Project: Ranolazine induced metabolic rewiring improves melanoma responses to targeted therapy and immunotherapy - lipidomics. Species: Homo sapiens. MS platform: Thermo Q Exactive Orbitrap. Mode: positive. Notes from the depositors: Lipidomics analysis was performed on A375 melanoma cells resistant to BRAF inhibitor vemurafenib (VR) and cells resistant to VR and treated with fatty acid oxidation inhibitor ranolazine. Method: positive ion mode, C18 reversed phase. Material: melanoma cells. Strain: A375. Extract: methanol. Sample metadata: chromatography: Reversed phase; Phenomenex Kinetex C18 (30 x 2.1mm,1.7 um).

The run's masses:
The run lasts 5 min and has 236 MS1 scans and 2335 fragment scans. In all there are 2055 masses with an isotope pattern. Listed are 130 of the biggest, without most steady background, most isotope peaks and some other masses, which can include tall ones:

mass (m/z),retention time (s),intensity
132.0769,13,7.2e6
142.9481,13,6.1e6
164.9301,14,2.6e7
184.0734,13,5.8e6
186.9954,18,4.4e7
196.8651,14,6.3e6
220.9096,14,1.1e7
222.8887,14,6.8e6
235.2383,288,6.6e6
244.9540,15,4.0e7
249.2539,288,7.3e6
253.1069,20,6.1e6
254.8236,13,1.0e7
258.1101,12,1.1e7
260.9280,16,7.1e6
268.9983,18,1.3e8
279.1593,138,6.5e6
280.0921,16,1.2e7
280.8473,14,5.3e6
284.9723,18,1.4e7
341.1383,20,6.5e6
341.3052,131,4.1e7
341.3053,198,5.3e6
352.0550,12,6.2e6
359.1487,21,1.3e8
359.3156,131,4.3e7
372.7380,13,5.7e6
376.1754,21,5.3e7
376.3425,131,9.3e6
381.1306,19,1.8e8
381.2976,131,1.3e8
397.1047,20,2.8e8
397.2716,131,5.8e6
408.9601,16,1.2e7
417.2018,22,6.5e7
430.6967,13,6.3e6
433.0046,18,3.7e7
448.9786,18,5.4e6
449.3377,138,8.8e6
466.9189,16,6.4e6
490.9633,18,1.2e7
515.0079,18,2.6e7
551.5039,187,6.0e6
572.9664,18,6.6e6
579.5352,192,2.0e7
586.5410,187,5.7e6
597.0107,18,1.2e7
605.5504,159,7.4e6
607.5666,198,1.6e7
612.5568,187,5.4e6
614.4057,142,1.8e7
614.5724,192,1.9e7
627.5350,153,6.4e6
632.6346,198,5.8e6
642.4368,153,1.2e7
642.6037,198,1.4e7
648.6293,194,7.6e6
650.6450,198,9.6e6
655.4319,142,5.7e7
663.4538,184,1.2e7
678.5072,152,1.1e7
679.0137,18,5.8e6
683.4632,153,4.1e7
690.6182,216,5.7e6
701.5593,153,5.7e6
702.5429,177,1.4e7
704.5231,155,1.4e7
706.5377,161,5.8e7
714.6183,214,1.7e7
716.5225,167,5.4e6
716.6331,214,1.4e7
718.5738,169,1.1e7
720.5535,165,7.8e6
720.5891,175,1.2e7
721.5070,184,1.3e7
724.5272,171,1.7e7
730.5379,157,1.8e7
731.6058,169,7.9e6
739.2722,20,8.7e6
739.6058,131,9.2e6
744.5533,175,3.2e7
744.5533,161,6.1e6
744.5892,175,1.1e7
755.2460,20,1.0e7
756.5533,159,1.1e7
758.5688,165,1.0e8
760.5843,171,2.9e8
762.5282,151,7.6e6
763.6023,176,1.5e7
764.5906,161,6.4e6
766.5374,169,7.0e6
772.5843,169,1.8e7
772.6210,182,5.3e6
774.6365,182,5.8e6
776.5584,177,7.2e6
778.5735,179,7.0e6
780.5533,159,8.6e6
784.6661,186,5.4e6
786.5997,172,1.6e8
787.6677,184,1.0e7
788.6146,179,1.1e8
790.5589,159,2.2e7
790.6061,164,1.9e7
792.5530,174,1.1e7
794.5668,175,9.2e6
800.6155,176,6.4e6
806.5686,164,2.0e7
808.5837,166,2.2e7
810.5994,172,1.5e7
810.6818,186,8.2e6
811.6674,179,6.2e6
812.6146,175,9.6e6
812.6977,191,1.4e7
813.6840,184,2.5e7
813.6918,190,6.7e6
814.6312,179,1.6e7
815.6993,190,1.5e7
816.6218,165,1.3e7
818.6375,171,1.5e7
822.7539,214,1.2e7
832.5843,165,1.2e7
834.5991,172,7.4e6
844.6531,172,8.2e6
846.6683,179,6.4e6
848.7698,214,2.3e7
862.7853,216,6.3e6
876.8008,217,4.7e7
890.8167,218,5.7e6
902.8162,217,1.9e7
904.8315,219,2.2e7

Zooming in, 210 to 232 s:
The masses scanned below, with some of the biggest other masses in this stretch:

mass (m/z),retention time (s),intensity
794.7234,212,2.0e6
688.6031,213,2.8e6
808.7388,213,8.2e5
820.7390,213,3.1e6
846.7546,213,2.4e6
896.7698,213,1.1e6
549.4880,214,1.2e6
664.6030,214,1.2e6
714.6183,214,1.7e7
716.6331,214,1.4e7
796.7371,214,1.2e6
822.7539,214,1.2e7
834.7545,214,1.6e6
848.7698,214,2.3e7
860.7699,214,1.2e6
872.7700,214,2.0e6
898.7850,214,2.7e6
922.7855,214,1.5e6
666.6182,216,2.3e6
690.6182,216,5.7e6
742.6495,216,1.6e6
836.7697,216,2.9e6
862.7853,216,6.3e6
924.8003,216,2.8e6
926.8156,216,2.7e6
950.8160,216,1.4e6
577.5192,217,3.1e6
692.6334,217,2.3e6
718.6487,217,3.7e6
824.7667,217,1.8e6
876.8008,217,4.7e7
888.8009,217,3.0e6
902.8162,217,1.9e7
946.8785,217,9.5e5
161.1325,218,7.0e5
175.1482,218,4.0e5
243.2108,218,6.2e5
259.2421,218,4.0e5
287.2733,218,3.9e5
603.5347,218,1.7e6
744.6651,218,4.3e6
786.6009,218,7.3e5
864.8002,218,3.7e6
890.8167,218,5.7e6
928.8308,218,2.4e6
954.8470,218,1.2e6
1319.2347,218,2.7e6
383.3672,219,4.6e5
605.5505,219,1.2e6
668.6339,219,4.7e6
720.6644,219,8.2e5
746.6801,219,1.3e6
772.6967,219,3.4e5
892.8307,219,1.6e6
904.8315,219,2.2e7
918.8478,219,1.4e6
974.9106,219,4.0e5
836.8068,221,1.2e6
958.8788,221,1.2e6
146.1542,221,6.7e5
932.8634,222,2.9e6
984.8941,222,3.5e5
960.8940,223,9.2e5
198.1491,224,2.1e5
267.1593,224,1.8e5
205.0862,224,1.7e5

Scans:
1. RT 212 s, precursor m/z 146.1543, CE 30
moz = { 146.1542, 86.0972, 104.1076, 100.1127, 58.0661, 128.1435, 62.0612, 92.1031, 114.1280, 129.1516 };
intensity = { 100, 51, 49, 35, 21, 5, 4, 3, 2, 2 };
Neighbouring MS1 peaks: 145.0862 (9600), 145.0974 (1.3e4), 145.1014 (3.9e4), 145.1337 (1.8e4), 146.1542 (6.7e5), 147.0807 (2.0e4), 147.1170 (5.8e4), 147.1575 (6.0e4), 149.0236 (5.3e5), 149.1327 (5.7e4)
Ion C8H20NO+, likely [M+H]+ of C8H19NO; structure open.
Peak assignments: 146.1542: C8H20NO+ (precursor); 128.1435: C8H18N+ (H2O lost); 114.1280: C7H16N+ (CH4O lost); 104.1076: C5H14NO+ (C3H6 lost); 100.1127: C6H14N+ (C2H6O lost); 86.0972: C5H12N+ (C3H8O lost); 62.0612: C2H8NO+ (C6H12 lost); 58.0661: C3H8N+ (C5H12O lost)
Chance of each structure for C8H19NO [M+H]+: N-ethyl-N-propylpropan-1-amine oxide, CCC[N+]([O-])(CC)CCC 0.31; CCCC[N+](C)([O-])CCC (in silico) 0.06; other 0.63

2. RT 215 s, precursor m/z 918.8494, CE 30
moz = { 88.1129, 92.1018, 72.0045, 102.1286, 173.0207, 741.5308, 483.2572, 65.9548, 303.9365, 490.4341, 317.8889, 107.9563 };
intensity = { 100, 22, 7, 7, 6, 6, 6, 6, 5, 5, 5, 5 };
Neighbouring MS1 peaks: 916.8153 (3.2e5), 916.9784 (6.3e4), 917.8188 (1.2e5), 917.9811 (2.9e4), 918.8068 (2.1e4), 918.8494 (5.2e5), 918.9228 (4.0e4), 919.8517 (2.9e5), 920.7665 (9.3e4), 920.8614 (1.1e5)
Ion formula probably C58H112NO6+. This scan alone may not settle the call.

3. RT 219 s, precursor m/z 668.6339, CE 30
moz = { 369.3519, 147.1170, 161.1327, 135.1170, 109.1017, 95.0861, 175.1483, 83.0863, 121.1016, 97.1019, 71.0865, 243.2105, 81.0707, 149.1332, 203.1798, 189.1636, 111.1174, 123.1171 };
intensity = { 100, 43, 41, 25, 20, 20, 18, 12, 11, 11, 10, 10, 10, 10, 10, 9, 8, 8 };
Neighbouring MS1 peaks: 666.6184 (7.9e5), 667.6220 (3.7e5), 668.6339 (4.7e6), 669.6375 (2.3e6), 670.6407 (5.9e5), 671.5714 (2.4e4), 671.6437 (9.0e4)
Level 3: CE 18:1 | C45H78O2 | [M+NH4]+.
Peak assignments: 203.1798: C15H23+; 175.1483: C13H19+; 161.1327: C12H17+; 149.1332: C11H17+; 147.1170: C11H15+; 135.1170: C10H15+; 123.1171: C9H15+; 121.1016: C9H13+; 111.1174: C8H15+; 109.1017: C8H13+; 97.1019: C7H13+; 95.0861: C7H11+; 83.0863: C6H11+; 81.0707: C6H9+; 71.0865: C5H11+

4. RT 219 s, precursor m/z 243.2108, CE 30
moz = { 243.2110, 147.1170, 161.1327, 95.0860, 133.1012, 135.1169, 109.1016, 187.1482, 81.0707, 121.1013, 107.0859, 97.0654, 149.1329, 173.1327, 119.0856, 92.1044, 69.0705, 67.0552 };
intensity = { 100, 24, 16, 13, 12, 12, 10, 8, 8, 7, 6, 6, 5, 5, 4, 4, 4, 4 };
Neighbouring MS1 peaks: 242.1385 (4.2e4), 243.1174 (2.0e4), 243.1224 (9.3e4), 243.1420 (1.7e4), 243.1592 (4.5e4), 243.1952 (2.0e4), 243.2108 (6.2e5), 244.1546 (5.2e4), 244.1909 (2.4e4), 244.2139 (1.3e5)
Composition C18H27+; not identified further.
Peak assignments: 243.2110: C18H27+ (precursor); 173.1327: C13H17+ (C5H10 lost); 161.1327: C12H17+ (C6H10 lost); 149.1329: C11H17+ (C7H10 lost); 147.1170: C11H15+ (C7H12 lost); 135.1169: C10H15+ (C8H12 lost); 133.1012: C10H13+ (C8H14 lost); 121.1013: C9H13+ (C9H14 lost); 119.0856: C9H11+ (C9H16 lost); 109.1016: C8H13+ (C10H14 lost); 107.0859: C8H11+ (C10H16 lost); 95.0860: C7H11+ (C11H16 lost); 81.0707: C6H9+ (C12H18 lost); 69.0705: C5H9+ (C13H18 lost); 67.0552: C5H7+ (C13H20 lost)

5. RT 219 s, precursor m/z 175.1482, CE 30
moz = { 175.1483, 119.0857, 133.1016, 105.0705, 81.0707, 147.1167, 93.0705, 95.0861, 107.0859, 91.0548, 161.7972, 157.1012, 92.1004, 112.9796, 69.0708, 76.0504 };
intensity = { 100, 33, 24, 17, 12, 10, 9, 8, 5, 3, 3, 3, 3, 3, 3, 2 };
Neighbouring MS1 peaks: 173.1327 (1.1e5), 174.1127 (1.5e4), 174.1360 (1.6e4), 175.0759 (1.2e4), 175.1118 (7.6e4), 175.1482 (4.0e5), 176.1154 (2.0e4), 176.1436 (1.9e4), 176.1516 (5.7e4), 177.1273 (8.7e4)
Elutes with scan 3, whose fragments include this mass, so it may be a piece broken off in the ion source. From this scan alone: Composition C13H19+; not identified further.
Peak assignments: 175.1483: C13H19+ (precursor); 147.1167: C11H15+ (C2H4 lost); 133.1016: C10H13+ (C3H6 lost); 119.0857: C9H11+ (C4H8 lost); 107.0859: C8H11+ (C5H8 lost); 105.0705: C8H9+ (C5H10 lost); 95.0861: C7H11+ (C6H8 lost); 93.0705: C7H9+ (C6H10 lost); 91.0548: C7H7+ (C6H12 lost); 81.0707: C6H9+ (C7H10 lost); 69.0708: C5H9+ (C8H10 lost)

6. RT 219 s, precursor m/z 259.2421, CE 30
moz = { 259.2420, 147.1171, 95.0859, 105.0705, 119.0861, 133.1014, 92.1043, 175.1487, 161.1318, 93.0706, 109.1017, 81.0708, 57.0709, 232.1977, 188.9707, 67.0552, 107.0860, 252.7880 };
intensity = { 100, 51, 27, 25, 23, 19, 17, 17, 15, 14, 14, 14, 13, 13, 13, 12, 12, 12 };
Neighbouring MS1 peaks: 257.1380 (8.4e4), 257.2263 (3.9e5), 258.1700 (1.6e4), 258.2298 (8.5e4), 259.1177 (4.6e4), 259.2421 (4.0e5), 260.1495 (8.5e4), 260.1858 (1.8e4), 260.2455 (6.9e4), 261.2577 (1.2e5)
Composition C19H31+; not identified further.
Peak assignments: 259.2420: C19H31+ (precursor); 175.1487: C13H19+ (C6H12 lost); 147.1171: C11H15+ (C8H16 lost); 133.1014: C10H13+ (C9H18 lost); 119.0861: C9H11+ (C10H20 lost); 109.1017: C8H13+ (C11H18 lost); 107.0860: C8H11+ (C11H20 lost); 105.0705: C8H9+ (C11H22 lost); 95.0859: C7H11+ (C12H20 lost); 93.0706: C7H9+ (C12H22 lost); 81.0708: C6H9+ (C13H22 lost); 67.0552: C5H7+ (C14H24 lost); 57.0709: C4H9+

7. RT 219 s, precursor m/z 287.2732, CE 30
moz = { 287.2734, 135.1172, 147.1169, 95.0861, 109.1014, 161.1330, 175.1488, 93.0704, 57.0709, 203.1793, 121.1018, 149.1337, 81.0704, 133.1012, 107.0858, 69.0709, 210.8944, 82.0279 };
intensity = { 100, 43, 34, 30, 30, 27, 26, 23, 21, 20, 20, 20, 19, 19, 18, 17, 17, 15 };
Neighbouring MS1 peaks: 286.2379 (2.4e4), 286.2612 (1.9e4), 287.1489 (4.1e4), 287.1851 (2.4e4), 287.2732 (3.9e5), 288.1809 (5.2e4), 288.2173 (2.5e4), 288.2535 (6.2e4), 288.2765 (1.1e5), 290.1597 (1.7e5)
Ion formula probably C21H35+.
Peak assignments: 287.2734: C21H35+ (precursor); 175.1488: C13H19+ (C8H16 lost); 161.1330: C12H17+ (C9H18 lost); 149.1337: C11H17+ (C10H18 lost); 147.1169: C11H15+ (C10H20 lost); 135.1172: C10H15+ (C11H20 lost); 133.1012: C10H13+ (C11H22 lost); 121.1018: C9H13+ (C12H22 lost); 109.1014: C8H13+ (C13H22 lost); 107.0858: C8H11+ (C13H24 lost); 95.0861: C7H11+ (C14H24 lost); 93.0704: C7H9+ (C14H26 lost); 81.0704: C6H9+; 69.0709: C5H9+; 57.0709: C4H9+

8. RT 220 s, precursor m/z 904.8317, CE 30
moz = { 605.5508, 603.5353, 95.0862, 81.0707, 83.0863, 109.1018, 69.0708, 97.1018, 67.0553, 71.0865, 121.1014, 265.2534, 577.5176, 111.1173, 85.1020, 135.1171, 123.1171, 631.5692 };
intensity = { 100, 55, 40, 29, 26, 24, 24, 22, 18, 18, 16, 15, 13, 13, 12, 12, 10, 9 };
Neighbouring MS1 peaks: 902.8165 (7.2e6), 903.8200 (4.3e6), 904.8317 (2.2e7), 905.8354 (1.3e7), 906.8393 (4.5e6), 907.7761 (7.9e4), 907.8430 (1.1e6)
Lipid: TG 54:2 (C57H106O6, [M+NH4]+).
Peak assignments: 631.5692: C41H75O4+; 265.2534: C18H33O+; 135.1171: C10H15+; 123.1171: C9H15+; 121.1014: C9H13+; 111.1173: C8H15+; 109.1018: C8H13+; 97.1018: C7H13+; 95.0862: C7H11+; 85.1020: C6H13+; 83.0863: C6H11+; 81.0707: C6H9+; 71.0865: C5H11+; 69.0708: C5H9+; 67.0553: C5H7+

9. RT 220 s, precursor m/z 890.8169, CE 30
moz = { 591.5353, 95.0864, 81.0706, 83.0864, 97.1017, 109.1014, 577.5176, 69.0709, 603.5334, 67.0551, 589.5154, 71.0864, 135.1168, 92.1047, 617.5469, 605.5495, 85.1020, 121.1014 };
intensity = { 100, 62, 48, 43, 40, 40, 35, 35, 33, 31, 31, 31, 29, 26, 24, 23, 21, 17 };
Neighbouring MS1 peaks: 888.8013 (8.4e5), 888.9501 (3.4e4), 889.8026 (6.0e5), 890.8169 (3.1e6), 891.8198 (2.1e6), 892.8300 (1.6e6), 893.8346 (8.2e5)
Composition C56H108NO6+; not identified further. Likely class: Glycerolipids.
Peak assignments: 135.1168: C10H15+; 121.1014: C9H13+; 109.1014: C8H13+; 97.1017: C7H13+; 95.0864: C7H11+; 85.1020: C6H13+; 83.0864: C6H11+; 81.0706: C6H9+; 71.0864: C5H11+; 69.0709: C5H9+; 67.0551: C5H7+

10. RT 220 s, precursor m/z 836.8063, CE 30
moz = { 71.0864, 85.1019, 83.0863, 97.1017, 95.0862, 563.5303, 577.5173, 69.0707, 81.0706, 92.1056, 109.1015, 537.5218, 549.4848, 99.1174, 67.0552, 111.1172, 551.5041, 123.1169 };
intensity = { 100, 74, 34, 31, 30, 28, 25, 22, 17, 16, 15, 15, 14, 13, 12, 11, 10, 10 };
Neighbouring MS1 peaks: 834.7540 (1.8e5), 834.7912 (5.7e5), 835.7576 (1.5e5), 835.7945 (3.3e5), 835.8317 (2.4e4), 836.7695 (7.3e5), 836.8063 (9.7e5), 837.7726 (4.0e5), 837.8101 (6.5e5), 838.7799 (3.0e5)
Composition C53H106NO5+; not identified further.
Peak assignments: 123.1169: C9H15+; 111.1172: C8H15+; 109.1015: C8H13+; 99.1174: C7H15+; 97.1017: C7H13+; 95.0862: C7H11+; 85.1019: C6H13+; 83.0863: C6H11+; 81.0706: C6H9+; 71.0864: C5H11+; 69.0707: C5H9+; 67.0552: C5H7+

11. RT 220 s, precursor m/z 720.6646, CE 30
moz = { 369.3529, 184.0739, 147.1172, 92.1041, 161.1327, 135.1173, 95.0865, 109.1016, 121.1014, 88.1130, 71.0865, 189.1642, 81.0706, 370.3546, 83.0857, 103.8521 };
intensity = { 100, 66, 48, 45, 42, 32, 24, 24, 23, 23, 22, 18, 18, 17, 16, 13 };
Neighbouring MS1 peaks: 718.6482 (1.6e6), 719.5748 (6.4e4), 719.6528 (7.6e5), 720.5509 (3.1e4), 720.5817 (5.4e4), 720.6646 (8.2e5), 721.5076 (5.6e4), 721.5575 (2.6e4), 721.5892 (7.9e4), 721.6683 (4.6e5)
The ion is best explained as C49H86NO2+.
Peak assignments: 369.3529: C27H45+; 189.1642: C14H21+; 161.1327: C12H17+; 147.1172: C11H15+; 135.1173: C10H15+; 121.1014: C9H13+; 109.1016: C8H13+; 95.0865: C7H11+; 88.1130: C5H14N+; 83.0857: C6H11+; 81.0706: C6H9+; 71.0865: C5H11+

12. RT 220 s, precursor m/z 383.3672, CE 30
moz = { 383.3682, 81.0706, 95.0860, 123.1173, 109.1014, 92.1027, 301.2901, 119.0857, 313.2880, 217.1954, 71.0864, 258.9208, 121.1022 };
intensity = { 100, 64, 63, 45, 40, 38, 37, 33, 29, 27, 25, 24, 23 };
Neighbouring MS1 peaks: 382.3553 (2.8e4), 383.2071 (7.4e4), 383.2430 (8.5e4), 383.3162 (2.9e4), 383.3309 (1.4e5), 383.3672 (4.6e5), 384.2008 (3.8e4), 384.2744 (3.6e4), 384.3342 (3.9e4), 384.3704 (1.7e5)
Ion formula probably C28H47+.
Peak assignments: 383.3682: C28H47+ (precursor); 301.2901: C22H37+ (C6H10 lost); 217.1954: C16H25+ (C12H22 lost); 123.1173: C9H15+; 121.1022: C9H13+; 119.0857: C9H11+; 109.1014: C8H13+; 95.0860: C7H11+; 81.0706: C6H9+; 71.0864: C5H11+

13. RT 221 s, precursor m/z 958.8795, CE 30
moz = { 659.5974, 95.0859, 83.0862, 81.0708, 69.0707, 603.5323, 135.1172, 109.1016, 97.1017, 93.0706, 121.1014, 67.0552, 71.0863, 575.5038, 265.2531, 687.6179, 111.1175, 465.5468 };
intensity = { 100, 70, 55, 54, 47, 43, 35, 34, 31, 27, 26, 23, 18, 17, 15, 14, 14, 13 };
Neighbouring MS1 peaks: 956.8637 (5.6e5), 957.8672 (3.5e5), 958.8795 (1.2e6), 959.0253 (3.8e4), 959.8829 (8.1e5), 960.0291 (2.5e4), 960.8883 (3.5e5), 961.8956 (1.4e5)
Composition C61H116NO6+; not identified further.
Peak assignments: 687.6179: C44H81NO4+•; 265.2531: C18H33O+; 135.1172: C10H15+; 121.1014: C9H13+; 111.1175: C8H15+; 109.1016: C8H13+; 97.1017: C7H13+; 95.0859: C7H11+; 93.0706: C7H9+; 83.0862: C6H11+; 81.0708: C6H9+; 71.0863: C5H11+; 69.0707: C5H9+; 67.0552: C5H7+

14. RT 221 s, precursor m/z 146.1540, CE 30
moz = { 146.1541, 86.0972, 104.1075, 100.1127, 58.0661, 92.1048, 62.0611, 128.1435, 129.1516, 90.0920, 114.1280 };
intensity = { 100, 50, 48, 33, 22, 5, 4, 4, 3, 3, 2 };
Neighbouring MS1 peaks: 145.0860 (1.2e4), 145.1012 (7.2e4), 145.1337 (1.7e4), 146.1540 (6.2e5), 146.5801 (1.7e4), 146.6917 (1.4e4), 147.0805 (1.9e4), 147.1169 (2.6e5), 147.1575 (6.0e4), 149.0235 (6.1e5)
Ion C8H20NO+, likely [M+H]+ of C8H19NO; structure open.
Peak assignments: 146.1541: C8H20NO+ (precursor); 128.1435: C8H18N+ (H2O lost); 114.1280: C7H16N+ (CH4O lost); 104.1075: C5H14NO+ (C3H6 lost); 100.1127: C6H14N+ (C2H6O lost); 90.0920: C4H12NO+ (C4H8 lost); 86.0972: C5H12N+ (C3H8O lost); 62.0611: C2H8NO+ (C6H12 lost); 58.0661: C3H8N+ (C5H12O lost)
Chance of each structure for C8H19NO [M+H]+: N-ethyl-N-propylpropan-1-amine oxide, CCC[N+]([O-])(CC)CCC 0.31; CCCC[N+](C)([O-])CCC (in silico) 0.06; other 0.63

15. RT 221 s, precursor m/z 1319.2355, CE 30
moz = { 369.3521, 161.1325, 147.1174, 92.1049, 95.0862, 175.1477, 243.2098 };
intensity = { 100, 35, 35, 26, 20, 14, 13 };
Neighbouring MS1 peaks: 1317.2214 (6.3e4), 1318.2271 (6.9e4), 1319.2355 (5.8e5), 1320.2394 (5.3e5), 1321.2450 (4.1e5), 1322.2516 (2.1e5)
Comes out with scan 3, and the two masses fit one molecule, C45H78O2, as [M+NH4]+ there and [2M+NH4]+ here. [2M+NH4]+ of CE 18:1, C45H78O2. This ion alone may not settle the call.
Peak assignments: 369.3521: C27H45+; 161.1325: C12H17+; 147.1174: C11H15+; 95.0862: C7H11+

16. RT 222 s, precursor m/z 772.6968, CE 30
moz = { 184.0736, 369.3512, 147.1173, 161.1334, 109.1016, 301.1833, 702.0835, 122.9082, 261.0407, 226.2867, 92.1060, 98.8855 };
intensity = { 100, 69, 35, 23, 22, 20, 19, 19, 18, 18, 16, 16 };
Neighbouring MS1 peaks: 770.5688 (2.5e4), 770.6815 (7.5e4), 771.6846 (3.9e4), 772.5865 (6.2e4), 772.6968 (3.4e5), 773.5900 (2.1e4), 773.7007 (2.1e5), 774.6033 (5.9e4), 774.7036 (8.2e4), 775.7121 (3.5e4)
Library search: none. No formula scored well. Low-mass fragments fit 161.1334 C12H17+, 147.1173 C11H15+, 109.1016 C8H13+.

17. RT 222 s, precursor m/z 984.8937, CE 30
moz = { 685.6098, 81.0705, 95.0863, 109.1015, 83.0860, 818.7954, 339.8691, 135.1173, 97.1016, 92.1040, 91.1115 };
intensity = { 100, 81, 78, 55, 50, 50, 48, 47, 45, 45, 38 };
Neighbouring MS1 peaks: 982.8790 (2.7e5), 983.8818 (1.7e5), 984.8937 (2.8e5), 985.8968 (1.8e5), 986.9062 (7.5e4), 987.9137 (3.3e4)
Composition C63H118NO6+; not identified further.
Peak assignments: 818.7954: C57H102O2+•; 135.1173: C10H15+; 109.1015: C8H13+; 97.1016: C7H13+; 95.0863: C7H11+; 83.0860: C6H11+; 81.0705: C6H9+

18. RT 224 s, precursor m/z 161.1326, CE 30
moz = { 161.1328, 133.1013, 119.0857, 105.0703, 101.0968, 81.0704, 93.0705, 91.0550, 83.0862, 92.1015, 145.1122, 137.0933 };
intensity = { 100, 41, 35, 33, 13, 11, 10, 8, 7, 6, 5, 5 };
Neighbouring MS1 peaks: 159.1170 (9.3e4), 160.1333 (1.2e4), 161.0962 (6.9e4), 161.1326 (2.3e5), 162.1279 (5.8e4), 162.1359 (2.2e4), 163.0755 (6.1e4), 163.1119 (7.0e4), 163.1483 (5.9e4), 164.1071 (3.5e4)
Elutes with scan 3, which has this ion among its fragments, so it may be a piece broken off in the ion source. From this scan alone: Composition C12H17+; not identified further. Possibly formed in the source.
Peak assignments: 161.1328: C12H17+ (precursor); 133.1013: C10H13+ (C2H4 lost); 119.0857: C9H11+ (C3H6 lost); 105.0703: C8H9+ (C4H8 lost); 93.0705: C7H9+ (C5H8 lost); 91.0550: C7H7+ (C5H10 lost); 83.0862: C6H11+ (C6H6 lost); 81.0704: C6H9+ (C6H8 lost)

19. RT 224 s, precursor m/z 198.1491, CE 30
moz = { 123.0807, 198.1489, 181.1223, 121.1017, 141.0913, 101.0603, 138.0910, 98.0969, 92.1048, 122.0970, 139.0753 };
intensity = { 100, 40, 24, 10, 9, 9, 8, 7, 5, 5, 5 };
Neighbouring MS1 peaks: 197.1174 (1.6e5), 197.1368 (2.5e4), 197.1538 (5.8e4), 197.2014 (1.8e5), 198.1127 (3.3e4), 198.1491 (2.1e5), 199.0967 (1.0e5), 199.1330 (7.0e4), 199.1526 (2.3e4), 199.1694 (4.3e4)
Composition C11H20NO2+; not identified further.
Peak assignments: 198.1489: C11H20NO2+ (precursor); 141.0913: C8H13O2+ (C3H7N lost); 139.0753: C8H11O2+ (C3H9N lost); 123.0807: C8H11O+ (C3H9NO lost); 122.0970: C8H12N+ (C3H8O2 lost); 121.1017: C9H13+ (C2H7NO2 lost); 101.0603: C5H9O2+ (C6H11N lost); 98.0969: C6H12N+ (C5H8O2 lost)

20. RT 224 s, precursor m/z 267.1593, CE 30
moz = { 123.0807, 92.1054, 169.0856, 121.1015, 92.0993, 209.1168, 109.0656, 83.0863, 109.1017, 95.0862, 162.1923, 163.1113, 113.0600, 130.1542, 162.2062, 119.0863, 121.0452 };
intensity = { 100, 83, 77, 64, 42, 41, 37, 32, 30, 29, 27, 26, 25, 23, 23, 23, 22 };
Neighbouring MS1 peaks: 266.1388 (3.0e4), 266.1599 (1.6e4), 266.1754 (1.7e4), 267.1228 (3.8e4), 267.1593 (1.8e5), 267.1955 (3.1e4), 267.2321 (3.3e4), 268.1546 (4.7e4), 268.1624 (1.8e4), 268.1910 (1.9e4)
Ion formula probably C15H23O4+.

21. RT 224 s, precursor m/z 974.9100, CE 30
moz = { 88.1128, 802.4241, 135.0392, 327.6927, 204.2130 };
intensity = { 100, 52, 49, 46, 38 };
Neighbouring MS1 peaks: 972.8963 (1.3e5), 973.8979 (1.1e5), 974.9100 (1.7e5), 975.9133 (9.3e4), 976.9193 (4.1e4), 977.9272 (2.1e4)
Ion formula probably C62H120NO6+. Some main peaks are unassigned, so the spectrum may be mixed.

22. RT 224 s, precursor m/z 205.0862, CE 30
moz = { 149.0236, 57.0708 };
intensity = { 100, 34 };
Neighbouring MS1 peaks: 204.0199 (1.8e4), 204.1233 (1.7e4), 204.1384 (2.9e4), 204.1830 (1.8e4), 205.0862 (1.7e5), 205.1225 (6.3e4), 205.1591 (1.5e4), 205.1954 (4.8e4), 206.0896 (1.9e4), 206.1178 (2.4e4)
Tentatively Monobutyl phthalate, CCCCOC(=O)c1ccccc1C(=O)O or a related isomer (C12H14O4, [M+H-H2O]+).
Peak assignments: 149.0236: C8H5O3+ (C4H8 lost); 57.0708: C4H9+ (C8H4O3 lost)
Chance of each structure for C12H14O4 [M+H-H2O]+: Monobutyl phthalate, CCCCOC(=O)c1ccccc1C(=O)O 0.49; other 0.51

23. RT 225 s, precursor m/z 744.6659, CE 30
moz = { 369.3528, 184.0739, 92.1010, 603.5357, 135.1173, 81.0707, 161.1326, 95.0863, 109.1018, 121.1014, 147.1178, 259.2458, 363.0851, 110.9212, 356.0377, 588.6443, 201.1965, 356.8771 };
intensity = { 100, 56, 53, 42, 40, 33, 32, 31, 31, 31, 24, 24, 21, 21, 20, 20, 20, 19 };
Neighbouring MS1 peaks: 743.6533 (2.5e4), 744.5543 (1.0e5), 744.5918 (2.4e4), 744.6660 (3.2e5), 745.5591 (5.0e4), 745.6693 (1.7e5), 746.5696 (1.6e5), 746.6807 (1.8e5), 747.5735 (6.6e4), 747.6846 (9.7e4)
cholesteryl ester; CE 24:5; C51H82O2; [M+NH4]+.
Peak assignments: 369.3528: C27H45+; 161.1326: C12H17+; 147.1178: C11H15+; 135.1173: C10H15+; 121.1014: C9H13+; 109.1018: C8H13+; 95.0863: C7H11+; 81.0707: C6H9+

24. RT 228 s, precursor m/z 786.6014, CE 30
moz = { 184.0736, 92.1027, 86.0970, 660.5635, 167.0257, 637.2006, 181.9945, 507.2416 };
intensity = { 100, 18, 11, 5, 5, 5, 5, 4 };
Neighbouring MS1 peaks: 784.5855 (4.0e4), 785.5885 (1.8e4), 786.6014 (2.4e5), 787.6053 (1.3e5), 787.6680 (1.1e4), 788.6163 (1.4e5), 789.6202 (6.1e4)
Lipid: PC 36:2 (C44H84NO8P, [M+H]+).
Peak assignments: 184.0736: C5H15NO4P+; 86.0970: C5H12N+

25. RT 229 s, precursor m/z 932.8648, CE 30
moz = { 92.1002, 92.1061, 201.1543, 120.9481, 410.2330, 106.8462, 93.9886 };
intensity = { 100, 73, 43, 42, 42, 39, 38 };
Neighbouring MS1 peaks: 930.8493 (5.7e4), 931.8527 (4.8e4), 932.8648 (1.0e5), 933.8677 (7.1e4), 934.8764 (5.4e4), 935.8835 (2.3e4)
Ion formula probably C59H114NO6+. Some main peaks are unassigned, so the spectrum may be mixed.

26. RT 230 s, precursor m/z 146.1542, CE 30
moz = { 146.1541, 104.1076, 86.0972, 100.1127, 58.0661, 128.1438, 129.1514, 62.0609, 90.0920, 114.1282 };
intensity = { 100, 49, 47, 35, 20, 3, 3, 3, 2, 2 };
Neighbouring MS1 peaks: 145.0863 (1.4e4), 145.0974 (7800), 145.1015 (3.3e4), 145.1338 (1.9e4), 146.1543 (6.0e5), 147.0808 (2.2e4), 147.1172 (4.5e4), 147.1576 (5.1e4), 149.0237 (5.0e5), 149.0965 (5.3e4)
Ion C8H20NO+, likely [M+H]+ of C8H19NO; structure open.
Peak assignments: 146.1541: C8H20NO+ (precursor); 128.1438: C8H18N+ (H2O lost); 114.1282: C7H16N+ (CH4O lost); 104.1076: C5H14NO+ (C3H6 lost); 100.1127: C6H14N+ (C2H6O lost); 90.0920: C4H12NO+ (C4H8 lost); 86.0972: C5H12N+ (C3H8O lost); 62.0609: C2H8NO+ (C6H12 lost); 58.0661: C3H8N+ (C5H12O lost)
Chance of each structure for C8H19NO [M+H]+: N-ethyl-N-propylpropan-1-amine oxide, CCC[N+]([O-])(CC)CCC 0.31; CCCC[N+](C)([O-])CCC (in silico) 0.06; other 0.63

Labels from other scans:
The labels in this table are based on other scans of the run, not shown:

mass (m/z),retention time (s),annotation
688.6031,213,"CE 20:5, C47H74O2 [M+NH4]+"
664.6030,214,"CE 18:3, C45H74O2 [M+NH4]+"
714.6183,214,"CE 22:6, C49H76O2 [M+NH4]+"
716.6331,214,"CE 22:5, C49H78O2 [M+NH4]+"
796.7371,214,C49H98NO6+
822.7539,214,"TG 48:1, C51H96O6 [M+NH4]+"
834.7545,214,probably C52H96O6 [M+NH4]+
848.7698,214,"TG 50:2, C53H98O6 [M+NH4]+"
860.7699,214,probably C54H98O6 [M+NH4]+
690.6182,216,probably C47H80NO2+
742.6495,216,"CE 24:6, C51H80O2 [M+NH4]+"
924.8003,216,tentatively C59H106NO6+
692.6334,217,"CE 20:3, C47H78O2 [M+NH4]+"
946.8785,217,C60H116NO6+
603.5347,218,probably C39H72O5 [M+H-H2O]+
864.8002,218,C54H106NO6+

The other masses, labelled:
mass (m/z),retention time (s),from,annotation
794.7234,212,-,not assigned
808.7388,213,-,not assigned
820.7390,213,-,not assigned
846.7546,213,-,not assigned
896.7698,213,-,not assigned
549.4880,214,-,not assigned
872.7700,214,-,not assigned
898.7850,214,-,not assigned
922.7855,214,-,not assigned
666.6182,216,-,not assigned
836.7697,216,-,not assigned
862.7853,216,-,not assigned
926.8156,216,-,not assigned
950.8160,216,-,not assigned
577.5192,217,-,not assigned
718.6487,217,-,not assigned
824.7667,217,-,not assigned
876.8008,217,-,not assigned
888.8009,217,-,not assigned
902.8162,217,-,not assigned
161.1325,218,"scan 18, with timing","C12H17+, probably an in-source fragment of the molecule that gives 668.6339 (CE 18:1)"
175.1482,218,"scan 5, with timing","C13H19+, probably an in-source fragment of the molecule that gives 668.6339 (CE 18:1)"
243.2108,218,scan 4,C18H27+
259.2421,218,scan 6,C19H31+
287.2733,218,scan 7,tentatively C21H35+
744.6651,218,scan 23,"CE 24:5, C51H82O2 [M+NH4]+"
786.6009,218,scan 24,"PC 36:2, C44H84NO8P [M+H]+"
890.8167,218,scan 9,C56H108NO6+
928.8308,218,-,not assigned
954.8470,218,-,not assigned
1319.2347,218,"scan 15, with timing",probably [2M+NH4]+ of the molecule that gives 668.6339 (CE 18:1)
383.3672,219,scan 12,tentatively C28H47+
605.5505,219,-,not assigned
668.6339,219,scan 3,"CE 18:1, C45H78O2 [M+NH4]+"
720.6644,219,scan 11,C49H86NO2+
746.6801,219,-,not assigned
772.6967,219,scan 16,not assigned
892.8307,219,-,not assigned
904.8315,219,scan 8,"TG 54:2, C57H106O6 [M+NH4]+"
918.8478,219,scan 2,tentatively C58H112NO6+
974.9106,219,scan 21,tentatively C62H120NO6+ (the spectrum may be mixed)
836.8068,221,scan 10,C53H106NO5+
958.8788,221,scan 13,C61H116NO6+
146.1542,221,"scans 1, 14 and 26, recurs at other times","probably C8H19NO [M+H]+ (perhaps background, or a peak's tail)"
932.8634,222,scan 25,tentatively C59H114NO6+ (the spectrum may be mixed)
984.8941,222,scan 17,C63H118NO6+
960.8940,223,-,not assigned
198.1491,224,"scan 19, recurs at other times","C11H20NO2+ (perhaps background, or a peak's tail)"
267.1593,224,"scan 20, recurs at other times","tentatively C15H23O4+ (perhaps background, or a peak's tail)"
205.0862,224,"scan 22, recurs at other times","tentatively Monobutyl phthalate or an isomer, C12H14O4 [M+H-H2O]+, usually a lab contaminant (perhaps background, or a peak's tail)"

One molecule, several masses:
- At 219 s, 4 masses probably come from one molecule, CE 18:1 (C45H78O2): 668.6339 [M+NH4]+, 1319.2347 [2M+NH4]+, 161.1325 fragment and 175.1482 fragment.